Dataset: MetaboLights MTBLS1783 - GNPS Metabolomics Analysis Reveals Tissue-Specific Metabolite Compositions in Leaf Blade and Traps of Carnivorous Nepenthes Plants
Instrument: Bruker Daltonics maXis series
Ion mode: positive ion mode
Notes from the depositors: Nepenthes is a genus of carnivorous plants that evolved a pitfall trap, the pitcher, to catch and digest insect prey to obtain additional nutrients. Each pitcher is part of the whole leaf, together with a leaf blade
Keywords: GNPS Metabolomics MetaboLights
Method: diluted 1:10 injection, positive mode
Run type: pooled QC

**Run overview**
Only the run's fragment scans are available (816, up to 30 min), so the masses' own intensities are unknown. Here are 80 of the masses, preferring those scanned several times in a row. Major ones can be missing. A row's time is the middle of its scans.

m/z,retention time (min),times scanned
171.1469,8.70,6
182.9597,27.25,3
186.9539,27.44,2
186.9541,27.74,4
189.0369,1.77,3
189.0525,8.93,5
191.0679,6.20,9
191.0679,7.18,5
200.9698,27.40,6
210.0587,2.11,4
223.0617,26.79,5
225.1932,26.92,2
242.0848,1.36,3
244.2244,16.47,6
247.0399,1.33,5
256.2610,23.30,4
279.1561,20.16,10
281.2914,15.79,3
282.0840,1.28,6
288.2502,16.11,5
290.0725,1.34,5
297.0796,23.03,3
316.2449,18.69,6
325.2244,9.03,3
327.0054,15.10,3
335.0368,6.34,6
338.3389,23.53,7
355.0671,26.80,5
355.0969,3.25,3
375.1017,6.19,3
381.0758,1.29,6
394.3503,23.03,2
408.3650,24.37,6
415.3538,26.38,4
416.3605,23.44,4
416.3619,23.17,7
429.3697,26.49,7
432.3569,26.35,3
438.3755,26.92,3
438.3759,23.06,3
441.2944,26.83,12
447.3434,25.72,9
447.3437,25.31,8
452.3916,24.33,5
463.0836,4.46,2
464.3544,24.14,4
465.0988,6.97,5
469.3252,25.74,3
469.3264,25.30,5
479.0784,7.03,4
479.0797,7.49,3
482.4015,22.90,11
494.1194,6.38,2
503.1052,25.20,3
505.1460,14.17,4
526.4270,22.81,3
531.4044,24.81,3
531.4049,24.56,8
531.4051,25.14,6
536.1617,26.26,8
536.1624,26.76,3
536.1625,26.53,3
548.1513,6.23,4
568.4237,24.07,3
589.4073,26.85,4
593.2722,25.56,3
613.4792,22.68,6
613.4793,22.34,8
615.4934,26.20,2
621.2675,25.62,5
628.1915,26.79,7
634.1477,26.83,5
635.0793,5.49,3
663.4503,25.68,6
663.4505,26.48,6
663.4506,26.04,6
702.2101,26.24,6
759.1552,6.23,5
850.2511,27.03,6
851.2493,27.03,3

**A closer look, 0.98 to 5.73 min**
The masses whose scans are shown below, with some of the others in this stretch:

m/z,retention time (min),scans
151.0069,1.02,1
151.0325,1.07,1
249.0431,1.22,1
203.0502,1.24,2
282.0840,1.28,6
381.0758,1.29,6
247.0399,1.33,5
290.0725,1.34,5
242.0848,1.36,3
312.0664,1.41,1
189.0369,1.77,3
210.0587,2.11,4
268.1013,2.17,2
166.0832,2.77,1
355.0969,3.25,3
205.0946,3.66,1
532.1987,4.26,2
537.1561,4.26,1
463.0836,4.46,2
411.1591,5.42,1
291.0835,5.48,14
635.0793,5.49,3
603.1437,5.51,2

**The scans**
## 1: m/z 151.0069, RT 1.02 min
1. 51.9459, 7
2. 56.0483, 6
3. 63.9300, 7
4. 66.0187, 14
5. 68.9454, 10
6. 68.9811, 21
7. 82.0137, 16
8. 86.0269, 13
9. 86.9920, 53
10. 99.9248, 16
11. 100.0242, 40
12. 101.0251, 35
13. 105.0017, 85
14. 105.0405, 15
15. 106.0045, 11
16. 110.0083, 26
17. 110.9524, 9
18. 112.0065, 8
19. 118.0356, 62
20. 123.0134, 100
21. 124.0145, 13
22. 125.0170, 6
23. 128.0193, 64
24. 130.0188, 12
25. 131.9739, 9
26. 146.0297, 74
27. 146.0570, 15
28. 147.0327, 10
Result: Neutral losses: CO to 123.0134, CH2O2 to 105.0017, CH2O2 + H2O to 86.9920. No confident formula. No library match.

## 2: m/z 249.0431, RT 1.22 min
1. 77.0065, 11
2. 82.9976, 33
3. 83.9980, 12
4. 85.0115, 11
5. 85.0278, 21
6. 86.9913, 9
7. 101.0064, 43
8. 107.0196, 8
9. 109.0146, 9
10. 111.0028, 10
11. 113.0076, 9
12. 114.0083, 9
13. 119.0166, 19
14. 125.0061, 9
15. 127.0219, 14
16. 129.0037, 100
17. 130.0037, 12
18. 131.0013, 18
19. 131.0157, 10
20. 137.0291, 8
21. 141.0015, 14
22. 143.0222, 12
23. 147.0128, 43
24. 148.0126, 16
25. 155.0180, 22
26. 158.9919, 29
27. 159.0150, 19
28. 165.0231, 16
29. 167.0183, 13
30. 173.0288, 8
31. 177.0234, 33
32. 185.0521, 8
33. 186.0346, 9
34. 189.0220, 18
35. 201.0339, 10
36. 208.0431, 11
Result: Neutral losses: C2H4O2 to 189.0220. Small ions: 85.0278 C4H5O2+. No confident formula. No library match.

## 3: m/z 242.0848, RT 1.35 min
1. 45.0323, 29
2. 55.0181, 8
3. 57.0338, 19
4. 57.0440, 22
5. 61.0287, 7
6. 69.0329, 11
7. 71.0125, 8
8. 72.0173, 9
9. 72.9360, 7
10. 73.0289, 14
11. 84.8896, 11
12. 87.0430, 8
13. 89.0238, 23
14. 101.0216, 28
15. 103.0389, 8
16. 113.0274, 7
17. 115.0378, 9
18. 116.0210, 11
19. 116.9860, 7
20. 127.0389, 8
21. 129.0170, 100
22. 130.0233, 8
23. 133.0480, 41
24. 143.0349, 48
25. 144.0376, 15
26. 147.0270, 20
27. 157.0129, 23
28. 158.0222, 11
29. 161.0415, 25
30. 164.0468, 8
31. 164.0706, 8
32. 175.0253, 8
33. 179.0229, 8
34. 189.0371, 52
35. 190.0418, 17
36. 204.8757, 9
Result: Best ion formula, uncertain: C7H16NO8+. A better scan would help confirm this.
Fragment ions:
- 45.0323 = C2H5O+
- 55.0181 = C3H3O+
- 57.0338 = C3H5O+
- 61.0287 = C2H5O2+
- 69.0329 = C4H5O+
- 71.0125 = C3H3O2+
- 73.0289 = C3H5O2+
- 87.0430 = C4H7O2+
- 89.0238 = C3H5O3+
- 103.0389 = C4H7O3+
- 115.0378 = C5H7O3+
- 127.0389 = C6H7O3+
- 129.0170 = C5H5O4+
- 133.0480 = C5H9O4+
- 157.0129 = C6H5O5+

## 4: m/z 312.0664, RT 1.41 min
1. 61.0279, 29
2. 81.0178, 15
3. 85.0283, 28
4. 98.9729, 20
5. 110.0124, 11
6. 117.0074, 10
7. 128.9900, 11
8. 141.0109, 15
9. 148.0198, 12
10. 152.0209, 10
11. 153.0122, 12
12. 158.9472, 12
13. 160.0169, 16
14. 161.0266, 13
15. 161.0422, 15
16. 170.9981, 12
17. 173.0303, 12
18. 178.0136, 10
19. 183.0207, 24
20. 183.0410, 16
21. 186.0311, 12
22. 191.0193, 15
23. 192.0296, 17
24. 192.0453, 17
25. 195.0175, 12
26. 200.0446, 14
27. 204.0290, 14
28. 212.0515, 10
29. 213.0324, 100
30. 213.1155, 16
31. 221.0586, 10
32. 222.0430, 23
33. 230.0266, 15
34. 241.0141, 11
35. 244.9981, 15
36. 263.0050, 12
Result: Small ions: 85.0283 C4H5O2+, 61.0279 C2H5O2+. No confident formula. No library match.

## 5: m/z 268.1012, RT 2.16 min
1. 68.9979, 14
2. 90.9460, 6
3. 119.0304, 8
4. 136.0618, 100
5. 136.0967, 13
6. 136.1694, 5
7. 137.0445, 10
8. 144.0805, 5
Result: [M+H]+ of C10H13N5O4; a weak lead is Adenosine, Nc1ncnc2c1ncn2C1OC(CO)C(O)C1O or something close to it. Likely class: Purine nucleosides.
Fragment ions:
- 68.9979 = C3HO2+
- 136.0618 = C5H6N5+
- 137.0445 = C5H5N4O+
Possible structures for C10H13N5O4 [M+H]+ (probability):
- 46% Adenosine, Nc1ncnc2c1ncn2C1OC(CO)C(O)C1O
- 54% other

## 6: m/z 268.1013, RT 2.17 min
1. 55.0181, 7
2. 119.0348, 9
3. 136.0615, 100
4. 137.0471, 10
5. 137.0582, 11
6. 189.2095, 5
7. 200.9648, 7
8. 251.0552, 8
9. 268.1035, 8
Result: Likely Adenosine, Nc1ncnc2c1ncn2C1OC(CO)C(O)C1O (C10H13N5O4, [M+H]+). Likely class: Purine nucleosides.
Fragment ions:
- 55.0181 = C3H3O+
- 136.0615 = C5H6N5+ protonated adenine
- 137.0471 = C7H7NO2+•
- 268.1035 = precursor
Possible structures for C10H13N5O4 [M+H]+ (probability):
- 82% Adenosine, Nc1ncnc2c1ncn2C1OC(CO)C(O)C1O
- 18% other

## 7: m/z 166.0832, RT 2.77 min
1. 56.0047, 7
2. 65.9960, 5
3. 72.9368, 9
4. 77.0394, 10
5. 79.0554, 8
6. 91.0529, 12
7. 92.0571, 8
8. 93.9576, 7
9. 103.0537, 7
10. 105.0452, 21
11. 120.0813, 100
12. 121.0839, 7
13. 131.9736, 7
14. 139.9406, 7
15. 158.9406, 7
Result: No confident formula. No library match.

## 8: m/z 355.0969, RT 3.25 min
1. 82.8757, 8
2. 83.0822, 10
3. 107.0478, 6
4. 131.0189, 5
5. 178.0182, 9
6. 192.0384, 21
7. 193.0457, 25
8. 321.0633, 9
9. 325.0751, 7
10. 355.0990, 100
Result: Ion C14H20NaO9+, likely [M+Na]+ of C14H20O9; structure open. Likely class: Organooxygen compounds. A better scan would help confirm this.
Fragment ions:
- 107.0478 = C7H7O+
- 192.0384 = C8H9NaO4+•
- 193.0457 = C8H10NaO4+
- 355.0990 = precursor
Possible structures for C14H20O9 [M+Na]+ (probability):
- 15% Leonuriside A, COc1cc(O)cc(OC)c1OC1OC(CO)C(O)C(O)C1O
- 9% Koaburaside, COc1cc(OC2OC(CO)C(O)C(O)C2O)cc(OC)c1O
- 76% other

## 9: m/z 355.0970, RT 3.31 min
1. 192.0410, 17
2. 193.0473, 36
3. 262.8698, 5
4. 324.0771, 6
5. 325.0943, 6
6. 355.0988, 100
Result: Best ion formula, uncertain: C14H20NaO9+.
Fragment ions:
- 192.0410 = C10H8O4+•
- 193.0473 = C8H10NaO4+
- 355.0988 = precursor
Possible structures for C14H20O9 [M+Na]+ (probability):
- 22% COc1ccc(O)c(OC2OC(CO)C(O)C(O)C2O)c1OC
- 4% Koaburaside, COc1cc(OC2OC(CO)C(O)C(O)C2O)cc(OC)c1O
- 4% COc1cc(OC2OC(CO)C(O)C(O)C2O)cc(O)c1OC
- 3% Leonuriside A, COc1cc(O)cc(OC)c1OC1OC(CO)C(O)C(O)C1O
- 67% other

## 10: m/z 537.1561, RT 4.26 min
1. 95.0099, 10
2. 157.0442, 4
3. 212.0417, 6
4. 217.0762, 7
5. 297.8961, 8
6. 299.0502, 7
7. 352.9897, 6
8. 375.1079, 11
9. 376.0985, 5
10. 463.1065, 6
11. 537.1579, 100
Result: The ion is C23H30NaO13+. This ion alone may not settle the call.

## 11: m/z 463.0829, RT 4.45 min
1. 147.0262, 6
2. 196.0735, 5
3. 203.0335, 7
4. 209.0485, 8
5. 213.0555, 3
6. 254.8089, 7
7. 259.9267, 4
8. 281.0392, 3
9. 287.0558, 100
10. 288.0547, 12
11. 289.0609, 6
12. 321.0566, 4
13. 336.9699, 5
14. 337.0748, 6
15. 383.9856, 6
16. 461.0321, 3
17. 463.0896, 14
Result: [M+H]+ of C21H18O12; a weak lead is Scutellarein-7-glucuronide, O=C(O)C1OC(Oc2cc3oc(-c4ccc(O)cc4)cc(=O)c3c(O)c2O)C(O)C(O)C1O or something close to it. Likely class: Flavonoids. A better scan would help confirm this.
Fragment ions:
- 203.0335 = C11H7O4+
- 287.0558 = C15H11O6+
- 463.0896 = precursor
Possible structures (probability):
- 26% Scutellarein-7-glucuronide, O=C(O)C1OC(Oc2cc3oc(-c4ccc(O)cc4)cc(=O)c3c(O)c2O)C(O)C(O)C1O as [M+H]+
- 12% O=C(O)C1OC(Oc2cc3c(O)cc(O)cc3[o+]c2-c2ccc(O)c(O)c2)C(O)C(O)C1O as [M]+
- 7% O=C(O)C1OC(Oc2cc(O)c3cc(O)c(-c4ccc(O)c(O)c4)[o+]c3c2)C(O)C(O)C1O as [M]+
- 5% O=C(O)C1OC(Oc2cc(-c3[o+]c4cc(O)cc(O)c4cc3O)ccc2O)C(O)C(O)C1O as [M]+
- 3% Luteolin 3'-o-glucuronide, O=C(O)C1OC(Oc2cc(-c3cc(=O)c4c(O)cc(O)cc4o3)ccc2O)C(O)C(O)C1O as [M+H]+
- 47% other

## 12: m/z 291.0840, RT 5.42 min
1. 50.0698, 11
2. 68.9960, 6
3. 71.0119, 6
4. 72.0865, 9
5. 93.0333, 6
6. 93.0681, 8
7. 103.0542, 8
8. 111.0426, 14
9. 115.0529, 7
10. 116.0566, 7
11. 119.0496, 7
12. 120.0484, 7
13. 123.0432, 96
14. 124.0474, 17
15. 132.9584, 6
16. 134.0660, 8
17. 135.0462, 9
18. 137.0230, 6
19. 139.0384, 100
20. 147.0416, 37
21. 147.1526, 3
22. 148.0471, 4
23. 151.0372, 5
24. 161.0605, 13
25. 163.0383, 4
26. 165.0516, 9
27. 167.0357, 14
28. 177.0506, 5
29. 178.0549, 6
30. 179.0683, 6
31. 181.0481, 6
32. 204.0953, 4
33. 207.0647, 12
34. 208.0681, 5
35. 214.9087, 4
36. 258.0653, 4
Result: Likely epicatechin, Oc1cc(O)c2c(c1)OC(c1ccc(O)c(O)c1)C(O)C2 (C15H14O6, [M+H]+).
Fragment ions:
- 68.9960 = C3HO2+
- 71.0119 = C3H3O2+
- 93.0333 = C6H5O+
- 103.0542 = C8H7+
- 111.0426 = C6H7O2+ (piece *c1ccc(O)c(O)c1)
- 115.0529 = C9H7+
- 119.0496 = C8H7O+
- 123.0432 = C7H7O2+
- 137.0230 = C7H5O3+
- 139.0384 = C7H7O3+
- 161.0605 = C10H9O2+
- 163.0383 = C9H7O3+
- 181.0481 = C9H9O4+ (piece *C1Oc2cc(O)cc(O)c2CC1O)
- 207.0647 = C11H11O4+ loss of C4H4O2
Possible structures for C15H14O6 [M+H]+ (probability):
- 79% epicatechin, Oc1cc(O)c2c(c1)OC(c1ccc(O)c(O)c1)C(O)C2
- 21% other

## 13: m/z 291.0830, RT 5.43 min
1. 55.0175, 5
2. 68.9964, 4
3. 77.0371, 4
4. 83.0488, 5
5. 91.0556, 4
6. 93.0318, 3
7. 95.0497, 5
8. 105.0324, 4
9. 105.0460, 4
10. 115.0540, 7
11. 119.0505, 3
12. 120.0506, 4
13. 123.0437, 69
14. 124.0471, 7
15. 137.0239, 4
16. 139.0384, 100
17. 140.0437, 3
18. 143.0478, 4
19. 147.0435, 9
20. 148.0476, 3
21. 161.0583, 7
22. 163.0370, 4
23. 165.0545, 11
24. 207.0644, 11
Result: Likely epicatechin, Oc1cc(O)c2c(c1)OC(c1ccc(O)c(O)c1)C(O)C2 (C15H14O6, [M+H]+).
Fragment ions:
- 55.0175 = C3H3O+
- 83.0488 = C5H7O+
- 95.0497 = C6H7O+
- 115.0540 = C9H7+
- 123.0437 = C7H7O2+
- 139.0384 = C7H7O3+
- 147.0435 = C9H7O2+
- 161.0583 = C10H9O2+
- 165.0545 = C9H9O3+
- 207.0644 = C11H11O4+ loss of C4H4O2
Possible structures for C15H14O6 [M+H]+ (probability):
- 81% epicatechin, Oc1cc(O)c2c(c1)OC(c1ccc(O)c(O)c1)C(O)C2
- 19% other

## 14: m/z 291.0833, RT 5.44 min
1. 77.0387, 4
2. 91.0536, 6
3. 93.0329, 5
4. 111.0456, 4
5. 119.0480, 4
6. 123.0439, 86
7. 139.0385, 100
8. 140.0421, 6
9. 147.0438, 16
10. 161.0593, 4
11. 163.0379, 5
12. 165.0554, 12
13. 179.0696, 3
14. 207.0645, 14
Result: Likely epicatechin, Oc1cc(O)c2c(c1)OC(c1ccc(O)c(O)c1)C(O)C2 (C15H14O6, [M+H]+).
Fragment ions:
- 91.0536 = C7H7+ benzyl/tropylium
- 93.0329 = C6H5O+
- 119.0480 = C8H7O+
- 123.0439 = C7H7O2+
- 139.0385 = C7H7O3+
- 147.0438 = C9H7O2+
- 161.0593 = C10H9O2+
- 163.0379 = C9H7O3+
- 165.0554 = C9H9O3+
- 207.0645 = C11H11O4+ loss of C4H4O2
Possible structures for C15H14O6 [M+H]+ (probability):
- 82% epicatechin, Oc1cc(O)c2c(c1)OC(c1ccc(O)c(O)c1)C(O)C2
- 18% other

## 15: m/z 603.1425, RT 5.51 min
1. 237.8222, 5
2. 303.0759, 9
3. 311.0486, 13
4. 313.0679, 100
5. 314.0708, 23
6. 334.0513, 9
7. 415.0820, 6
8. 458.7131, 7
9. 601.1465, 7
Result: Comes out with scan 12, and the two masses fit one molecule, C15H14O6, as [M+H]+ there and [2M+Na]+ here. So this ion is probably C30H28NaO12+.
Fragment ions:
- 303.0759 = C21H12NaO+

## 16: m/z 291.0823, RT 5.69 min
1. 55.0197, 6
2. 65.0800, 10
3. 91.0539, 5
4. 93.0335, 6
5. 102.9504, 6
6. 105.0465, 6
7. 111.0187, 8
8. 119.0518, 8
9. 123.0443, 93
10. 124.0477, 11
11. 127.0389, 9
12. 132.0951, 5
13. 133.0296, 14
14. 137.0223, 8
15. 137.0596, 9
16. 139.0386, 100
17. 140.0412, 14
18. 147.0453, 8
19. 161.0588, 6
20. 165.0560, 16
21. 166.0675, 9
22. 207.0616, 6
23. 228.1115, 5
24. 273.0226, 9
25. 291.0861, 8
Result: [M+H]+ of C15H14O6; probably epicatechin, Oc1cc(O)c2c(c1)OC(c1ccc(O)c(O)c1)C(O)C2 or a near isomer.
Fragment ions:
- 91.0539 = C7H7+
- 93.0335 = C6H5O+
- 123.0443 = C7H7O2+
- 127.0389 = C6H7O3+
- 137.0223 = C7H5O3+
- 137.0596 = C8H9O2+
- 139.0386 = C7H7O3+
- 161.0588 = C10H9O2+
- 291.0861 = precursor
Possible structures for C15H14O6 [M+H]+ (probability):
- 46% epicatechin, Oc1cc(O)c2c(c1)OC(c1ccc(O)c(O)c1)C(O)C2
- 7% Oc1cc(O)c(CC2OC2c2ccc(O)c(O)c2)c(O)c1
- 6% 2-(2,3-dihydroxyphenyl)-3,4-dihydro-2H-chromene-3,5,7-triol, Oc1cc(O)c2c(c1)OC(c1cccc(O)c1O)C(O)C2
- 41% other

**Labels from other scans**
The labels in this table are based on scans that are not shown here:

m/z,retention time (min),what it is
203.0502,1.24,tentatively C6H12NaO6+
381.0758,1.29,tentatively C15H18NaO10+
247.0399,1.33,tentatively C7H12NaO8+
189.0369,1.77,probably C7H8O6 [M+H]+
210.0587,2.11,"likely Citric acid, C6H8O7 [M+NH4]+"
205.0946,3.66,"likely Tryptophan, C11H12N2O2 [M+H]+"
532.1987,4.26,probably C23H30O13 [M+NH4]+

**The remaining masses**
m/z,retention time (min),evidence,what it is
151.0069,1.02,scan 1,unassigned
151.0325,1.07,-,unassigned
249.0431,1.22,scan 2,unassigned
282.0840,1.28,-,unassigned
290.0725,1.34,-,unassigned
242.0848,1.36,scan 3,tentatively C7H16NO8+
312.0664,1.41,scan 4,unassigned
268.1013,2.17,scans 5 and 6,"likely Adenosine, C10H13N5O4 [M+H]+"
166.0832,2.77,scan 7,unassigned
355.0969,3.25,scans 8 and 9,probably C14H20O9 [M+Na]+
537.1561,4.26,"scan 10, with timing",probably [M+Na]+ of the molecule that gives 532.1987 (C23H30O13)
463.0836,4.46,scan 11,"tentatively Scutellarein-7-glucuronide or an isomer, C21H18O12 [M+H]+"
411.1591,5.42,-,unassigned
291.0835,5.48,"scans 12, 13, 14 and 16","likely epicatechin, C15H14O6 [M+H]+"
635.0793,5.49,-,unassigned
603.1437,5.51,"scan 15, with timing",probably [2M+Na]+ of the molecule that gives 291.0835 (likely epicatechin)

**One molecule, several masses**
- At 4.26 min, 2 masses probably come from one molecule, C23H30O13: 532.1987 [M+NH4]+ and 537.1561 [M+Na]+.
- At 5.48 min, 2 masses probably come from one molecule, likely epicatechin (C15H14O6): 291.0835 [M+H]+ and 603.1437 [2M+Na]+.